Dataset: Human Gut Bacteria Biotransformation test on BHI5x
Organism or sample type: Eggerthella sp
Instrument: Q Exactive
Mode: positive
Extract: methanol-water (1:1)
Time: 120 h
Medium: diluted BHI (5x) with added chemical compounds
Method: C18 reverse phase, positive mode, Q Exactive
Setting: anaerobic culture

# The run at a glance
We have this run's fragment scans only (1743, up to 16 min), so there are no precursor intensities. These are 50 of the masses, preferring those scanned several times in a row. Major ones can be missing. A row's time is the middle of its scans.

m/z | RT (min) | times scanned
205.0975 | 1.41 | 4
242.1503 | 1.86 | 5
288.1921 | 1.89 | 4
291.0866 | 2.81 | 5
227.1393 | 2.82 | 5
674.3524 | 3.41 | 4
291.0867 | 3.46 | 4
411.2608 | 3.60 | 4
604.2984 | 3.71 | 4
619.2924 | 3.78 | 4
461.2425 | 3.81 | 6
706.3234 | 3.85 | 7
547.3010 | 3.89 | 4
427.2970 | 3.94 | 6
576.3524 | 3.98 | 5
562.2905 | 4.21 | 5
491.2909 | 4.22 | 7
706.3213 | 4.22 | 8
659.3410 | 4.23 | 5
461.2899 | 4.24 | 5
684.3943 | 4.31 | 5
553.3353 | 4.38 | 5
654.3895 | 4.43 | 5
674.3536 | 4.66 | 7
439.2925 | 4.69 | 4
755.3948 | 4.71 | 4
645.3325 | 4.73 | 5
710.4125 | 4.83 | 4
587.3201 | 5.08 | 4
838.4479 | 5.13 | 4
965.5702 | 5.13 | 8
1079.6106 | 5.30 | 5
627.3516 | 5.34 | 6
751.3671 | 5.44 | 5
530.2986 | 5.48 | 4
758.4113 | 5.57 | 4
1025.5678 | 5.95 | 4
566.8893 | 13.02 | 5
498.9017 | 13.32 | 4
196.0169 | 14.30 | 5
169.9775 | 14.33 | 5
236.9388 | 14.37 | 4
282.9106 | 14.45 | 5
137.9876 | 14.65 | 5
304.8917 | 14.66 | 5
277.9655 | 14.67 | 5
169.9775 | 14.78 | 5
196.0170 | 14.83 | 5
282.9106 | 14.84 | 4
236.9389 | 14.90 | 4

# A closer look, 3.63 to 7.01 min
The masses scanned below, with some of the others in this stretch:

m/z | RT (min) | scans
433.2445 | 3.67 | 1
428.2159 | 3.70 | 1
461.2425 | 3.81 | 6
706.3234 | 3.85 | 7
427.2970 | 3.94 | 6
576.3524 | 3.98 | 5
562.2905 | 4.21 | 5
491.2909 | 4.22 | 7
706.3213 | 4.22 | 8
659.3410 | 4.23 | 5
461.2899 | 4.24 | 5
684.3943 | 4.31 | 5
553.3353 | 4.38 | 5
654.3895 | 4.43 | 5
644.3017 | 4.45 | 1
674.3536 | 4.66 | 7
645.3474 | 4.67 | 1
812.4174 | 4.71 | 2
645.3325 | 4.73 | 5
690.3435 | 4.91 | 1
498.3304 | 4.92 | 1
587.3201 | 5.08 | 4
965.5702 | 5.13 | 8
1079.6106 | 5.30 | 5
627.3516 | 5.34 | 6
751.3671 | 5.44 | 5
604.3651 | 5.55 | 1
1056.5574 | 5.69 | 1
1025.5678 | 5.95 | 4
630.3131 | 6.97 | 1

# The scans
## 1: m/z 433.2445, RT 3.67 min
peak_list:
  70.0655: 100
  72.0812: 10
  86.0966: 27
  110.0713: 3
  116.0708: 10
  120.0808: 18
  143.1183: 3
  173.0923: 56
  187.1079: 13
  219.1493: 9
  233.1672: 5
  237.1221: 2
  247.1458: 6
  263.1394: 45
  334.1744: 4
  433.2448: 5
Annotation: Likely formula C22H32N4O5 ([M+H]+, ion C22H33N4O5+). Confidence 0.97.
Fragment ions:
70.0655 C4H8N+
72.0812 C4H10N+
86.0966 C5H12N+
116.0708 C5H10NO2+
120.0808 C8H10N+
173.0923 C7H13N2O3+
187.1079 C8H15N2O3+
219.1493 C13H19N2O+
263.1394 C14H19N2O3+
433.2448 precursor

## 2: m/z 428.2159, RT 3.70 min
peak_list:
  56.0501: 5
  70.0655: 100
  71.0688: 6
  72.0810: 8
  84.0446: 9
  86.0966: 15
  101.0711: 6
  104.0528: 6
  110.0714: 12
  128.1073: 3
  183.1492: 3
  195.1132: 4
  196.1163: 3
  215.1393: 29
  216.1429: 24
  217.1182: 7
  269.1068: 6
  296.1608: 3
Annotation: Low-mass fragments fit 110.0714 C5H8N3+, 101.0711 C4H9N2O+, 86.0966 C5H12N+, 84.0446 C4H6NO+, 72.0810 C4H10N+, 70.0655 C4H8N+. No formula scored well. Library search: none.

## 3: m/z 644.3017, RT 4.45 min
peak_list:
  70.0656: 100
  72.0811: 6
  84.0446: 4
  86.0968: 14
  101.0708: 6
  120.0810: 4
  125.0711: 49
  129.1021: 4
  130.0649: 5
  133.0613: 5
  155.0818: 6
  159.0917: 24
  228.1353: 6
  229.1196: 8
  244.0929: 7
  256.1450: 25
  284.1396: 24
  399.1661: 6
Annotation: Likely formula C30H41N7O9 ([M+H]+, ion C30H42N7O9+). Confidence 0.91.
Ranked candidates for C30H41N7O9 [M+H]+:
0.19 CC(C)C(NC(=O)C(CCC(N)=O)NC(=O)C(CC(=O)O)NC(=O)C(Cc1c[nH]c2ccccc12)NC(=O)C1CCCN1)C(=O)O (in silico)
0.81 other
Fragment ions:
70.0656 C4H8N+
72.0811 C4H10N+
84.0446 C4H6NO+
86.0968 C5H12N+
101.0708 C4H9N2O+
120.0810 C8H10N+
125.0711 C6H9N2O+
129.1021 C6H13N2O+
130.0649 C9H8N+
133.0613 C4H9N2O3+
155.0818 C7H11N2O2+
159.0917 C10H11N2+
228.1353 C10H18N3O3+
229.1196 C11H13N6+
244.0929 C9H14N3O5+
256.1450 C15H18N3O+
284.1396 C16H18N3O2+

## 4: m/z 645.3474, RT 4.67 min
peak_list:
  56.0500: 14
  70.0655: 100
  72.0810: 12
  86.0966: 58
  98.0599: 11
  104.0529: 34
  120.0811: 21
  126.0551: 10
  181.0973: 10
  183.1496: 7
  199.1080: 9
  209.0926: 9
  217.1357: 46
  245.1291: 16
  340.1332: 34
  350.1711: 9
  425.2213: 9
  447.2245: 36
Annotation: Low-mass fragments fit 126.0551 C6H8NO2+, 120.0811 C8H10N+, 98.0599 C5H8NO+, 86.0966 C5H12N+, 72.0810 C4H10N+, 70.0655 C4H8N+, 56.0500 C3H6N+. No formula scored well. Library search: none.

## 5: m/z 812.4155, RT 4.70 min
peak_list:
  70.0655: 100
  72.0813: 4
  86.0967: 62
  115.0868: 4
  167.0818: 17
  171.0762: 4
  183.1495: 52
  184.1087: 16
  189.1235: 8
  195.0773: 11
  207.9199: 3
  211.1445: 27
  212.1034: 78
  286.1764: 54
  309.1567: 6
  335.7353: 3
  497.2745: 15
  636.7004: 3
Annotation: Ion formula C35H58N9O13+; adduct and structure open. Confidence 0.94.
Fragment ions:
70.0655 C4H8N+
72.0813 C4H10N+
86.0967 C5H12N+
167.0818 C8H11N2O2+
171.0762 C7H11N2O3+
183.1495 C10H19N2O+
184.1087 C8H14N3O2+
189.1235 C8H17N2O3+
195.0773 C9H11N2O3+
211.1445 C11H19N2O2+
212.1034 C9H14N3O3+
286.1764 C13H24N3O4+
497.2745 C26H41O9+

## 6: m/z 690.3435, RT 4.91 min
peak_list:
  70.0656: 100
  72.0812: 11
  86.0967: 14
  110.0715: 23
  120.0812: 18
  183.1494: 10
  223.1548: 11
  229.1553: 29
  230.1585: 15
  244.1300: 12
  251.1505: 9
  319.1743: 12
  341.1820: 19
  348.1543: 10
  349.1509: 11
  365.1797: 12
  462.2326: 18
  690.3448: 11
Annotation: Likely formula C30H49N7O10 ([M+Na]+, ion C30H49N7NaO10+). This ion alone may not settle the call. Confidence 0.93.
Fragment ions:
70.0656 C4H8N+
72.0812 C4H10N+
86.0967 C5H12N+
110.0715 C5H8N3+
120.0812 C8H10N+
183.1494 C10H19N2O+
229.1553 C11H21N2O3+
251.1505 C12H19N4O2+
690.3448 precursor

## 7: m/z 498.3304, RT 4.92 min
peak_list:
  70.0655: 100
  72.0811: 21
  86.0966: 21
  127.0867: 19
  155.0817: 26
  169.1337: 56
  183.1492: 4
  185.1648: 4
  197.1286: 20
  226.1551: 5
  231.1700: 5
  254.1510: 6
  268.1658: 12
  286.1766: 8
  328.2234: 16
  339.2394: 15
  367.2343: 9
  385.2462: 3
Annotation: Likely formula C24H43N5O6 ([M+H]+, ion C24H44N5O6+). Confidence 0.99. Likely class: Polypeptides.
Fragment ions:
70.0655 C4H8N+
72.0811 C4H10N+
86.0966 C5H12N+
127.0867 C6H11N2O+
155.0817 C7H11N2O2+
169.1337 C9H17N2O+
183.1492 C10H19N2O+
197.1286 C10H17N2O2+
226.1551 C11H20N3O2+
231.1700 C11H23N2O3+
254.1510 C12H20N3O3+
268.1658 C13H22N3O3+
286.1766 C13H24N3O4+
328.2234 C16H30N3O4+
339.2394 C17H31N4O3+
367.2343 C18H31N4O4+

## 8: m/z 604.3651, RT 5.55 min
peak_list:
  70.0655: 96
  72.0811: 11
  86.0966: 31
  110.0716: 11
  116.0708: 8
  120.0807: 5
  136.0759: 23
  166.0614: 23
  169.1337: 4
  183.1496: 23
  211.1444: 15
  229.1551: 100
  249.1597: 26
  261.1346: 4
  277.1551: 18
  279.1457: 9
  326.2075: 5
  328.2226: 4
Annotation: Low-mass fragments fit 136.0759 C8H10NO+, 120.0807 C8H10N+, 116.0708 C5H10NO2+, 110.0716 C5H8N3+, 86.0966 C5H12N+, 72.0811 C4H10N+, 70.0655 C4H8N+. No formula scored well. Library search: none.

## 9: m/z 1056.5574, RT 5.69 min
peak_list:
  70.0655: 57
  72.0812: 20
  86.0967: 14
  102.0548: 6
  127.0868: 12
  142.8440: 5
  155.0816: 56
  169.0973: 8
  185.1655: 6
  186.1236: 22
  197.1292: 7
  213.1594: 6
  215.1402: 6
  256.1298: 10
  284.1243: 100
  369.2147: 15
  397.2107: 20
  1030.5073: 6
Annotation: Best ion formula, uncertain: C46H78N11O17+. Confidence 0.60.
Fragment ions:
70.0655 C4H8N+
72.0812 C4H10N+
86.0967 C5H12N+
102.0548 C4H8NO2+
127.0868 C6H11N2O+
155.0816 C7H11N2O2+
169.0973 C8H13N2O2+
185.1655 C10H21N2O+
186.1236 C8H16N3O2+
197.1292 C10H17N2O2+
213.1594 C11H21N2O2+
215.1402 C10H19N2O3+
256.1298 C11H18N3O4+
284.1243 C12H18N3O5+
397.2107 C19H25N8O2+

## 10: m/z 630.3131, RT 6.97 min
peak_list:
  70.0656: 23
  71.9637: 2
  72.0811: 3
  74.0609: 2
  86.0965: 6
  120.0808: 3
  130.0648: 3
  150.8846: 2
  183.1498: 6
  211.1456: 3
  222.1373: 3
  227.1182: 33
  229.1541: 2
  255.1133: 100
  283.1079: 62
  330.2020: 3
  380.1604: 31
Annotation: Low-mass fragments fit 86.0965 C5H12N+, 70.0656 C4H8N+. No formula scored well. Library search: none.

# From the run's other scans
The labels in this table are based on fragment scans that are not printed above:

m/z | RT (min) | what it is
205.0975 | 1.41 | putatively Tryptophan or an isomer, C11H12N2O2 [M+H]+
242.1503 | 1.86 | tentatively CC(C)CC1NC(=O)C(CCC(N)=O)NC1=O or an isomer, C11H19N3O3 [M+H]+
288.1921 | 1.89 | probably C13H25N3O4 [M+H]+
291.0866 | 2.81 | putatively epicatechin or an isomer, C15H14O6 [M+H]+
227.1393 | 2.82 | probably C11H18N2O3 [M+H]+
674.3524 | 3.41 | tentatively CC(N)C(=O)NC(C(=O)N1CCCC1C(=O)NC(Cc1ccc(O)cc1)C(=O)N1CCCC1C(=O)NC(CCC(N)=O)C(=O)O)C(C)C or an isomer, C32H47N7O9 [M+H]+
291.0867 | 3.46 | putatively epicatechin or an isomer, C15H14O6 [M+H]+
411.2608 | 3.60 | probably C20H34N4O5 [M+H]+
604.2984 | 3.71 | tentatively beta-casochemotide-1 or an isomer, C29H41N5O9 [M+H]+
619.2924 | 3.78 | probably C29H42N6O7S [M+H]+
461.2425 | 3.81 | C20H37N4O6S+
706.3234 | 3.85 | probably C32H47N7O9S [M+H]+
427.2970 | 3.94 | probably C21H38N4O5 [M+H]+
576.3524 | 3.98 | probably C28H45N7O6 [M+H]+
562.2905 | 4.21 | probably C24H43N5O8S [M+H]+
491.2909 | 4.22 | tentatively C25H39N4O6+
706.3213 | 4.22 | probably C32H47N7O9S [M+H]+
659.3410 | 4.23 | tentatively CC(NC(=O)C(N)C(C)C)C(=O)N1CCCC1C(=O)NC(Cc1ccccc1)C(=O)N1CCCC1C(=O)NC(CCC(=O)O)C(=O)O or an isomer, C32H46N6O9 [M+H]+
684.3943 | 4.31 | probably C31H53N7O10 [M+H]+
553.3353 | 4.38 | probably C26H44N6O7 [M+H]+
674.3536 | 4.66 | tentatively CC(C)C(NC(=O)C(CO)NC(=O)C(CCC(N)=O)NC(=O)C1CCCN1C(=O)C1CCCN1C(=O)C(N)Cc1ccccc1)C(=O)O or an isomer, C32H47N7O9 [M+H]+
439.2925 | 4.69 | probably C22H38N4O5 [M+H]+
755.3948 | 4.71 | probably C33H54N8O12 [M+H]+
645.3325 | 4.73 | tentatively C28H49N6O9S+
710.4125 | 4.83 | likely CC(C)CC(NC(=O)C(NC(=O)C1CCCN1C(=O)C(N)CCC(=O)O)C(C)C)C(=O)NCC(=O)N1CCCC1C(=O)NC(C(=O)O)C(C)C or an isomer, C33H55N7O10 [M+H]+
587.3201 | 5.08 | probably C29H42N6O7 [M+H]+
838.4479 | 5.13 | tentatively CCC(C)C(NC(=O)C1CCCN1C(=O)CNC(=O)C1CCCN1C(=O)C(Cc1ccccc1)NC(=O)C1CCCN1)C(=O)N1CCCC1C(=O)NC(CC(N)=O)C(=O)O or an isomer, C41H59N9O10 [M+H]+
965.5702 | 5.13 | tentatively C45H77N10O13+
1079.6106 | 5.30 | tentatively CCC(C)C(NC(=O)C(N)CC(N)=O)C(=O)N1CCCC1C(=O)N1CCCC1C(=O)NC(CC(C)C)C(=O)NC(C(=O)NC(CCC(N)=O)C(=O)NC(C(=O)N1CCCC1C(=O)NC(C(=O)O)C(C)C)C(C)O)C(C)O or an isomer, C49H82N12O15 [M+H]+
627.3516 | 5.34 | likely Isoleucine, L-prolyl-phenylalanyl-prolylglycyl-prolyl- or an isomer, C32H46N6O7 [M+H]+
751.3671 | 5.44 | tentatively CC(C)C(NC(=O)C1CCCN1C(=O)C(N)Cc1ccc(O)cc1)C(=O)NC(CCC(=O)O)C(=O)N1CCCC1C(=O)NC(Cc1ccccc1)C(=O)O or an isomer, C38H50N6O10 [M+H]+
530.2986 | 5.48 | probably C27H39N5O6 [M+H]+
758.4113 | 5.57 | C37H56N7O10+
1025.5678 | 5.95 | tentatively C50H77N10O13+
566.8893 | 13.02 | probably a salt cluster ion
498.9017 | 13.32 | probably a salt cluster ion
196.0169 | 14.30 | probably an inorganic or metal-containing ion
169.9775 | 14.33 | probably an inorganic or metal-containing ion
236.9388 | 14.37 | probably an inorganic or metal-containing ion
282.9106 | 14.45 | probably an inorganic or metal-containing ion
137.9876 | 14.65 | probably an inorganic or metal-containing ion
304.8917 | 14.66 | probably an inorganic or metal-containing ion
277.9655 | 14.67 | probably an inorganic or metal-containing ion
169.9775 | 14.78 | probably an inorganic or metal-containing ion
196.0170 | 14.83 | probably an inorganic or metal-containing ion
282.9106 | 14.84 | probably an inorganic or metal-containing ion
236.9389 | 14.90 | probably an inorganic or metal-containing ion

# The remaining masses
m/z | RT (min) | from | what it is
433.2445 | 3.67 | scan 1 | probably C22H32N4O5 [M+H]+
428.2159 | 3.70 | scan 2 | unknown
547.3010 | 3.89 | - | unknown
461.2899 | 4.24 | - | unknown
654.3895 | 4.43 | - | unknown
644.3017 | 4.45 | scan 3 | probably C30H41N7O9 [M+H]+
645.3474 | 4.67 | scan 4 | unknown
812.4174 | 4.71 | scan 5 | C35H58N9O13+
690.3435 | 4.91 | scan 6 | probably C30H49N7O10 [M+Na]+
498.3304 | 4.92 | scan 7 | probably C24H43N5O6 [M+H]+
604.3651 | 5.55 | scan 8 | unknown
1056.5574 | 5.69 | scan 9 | tentatively C46H78N11O17+
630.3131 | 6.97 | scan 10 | unknown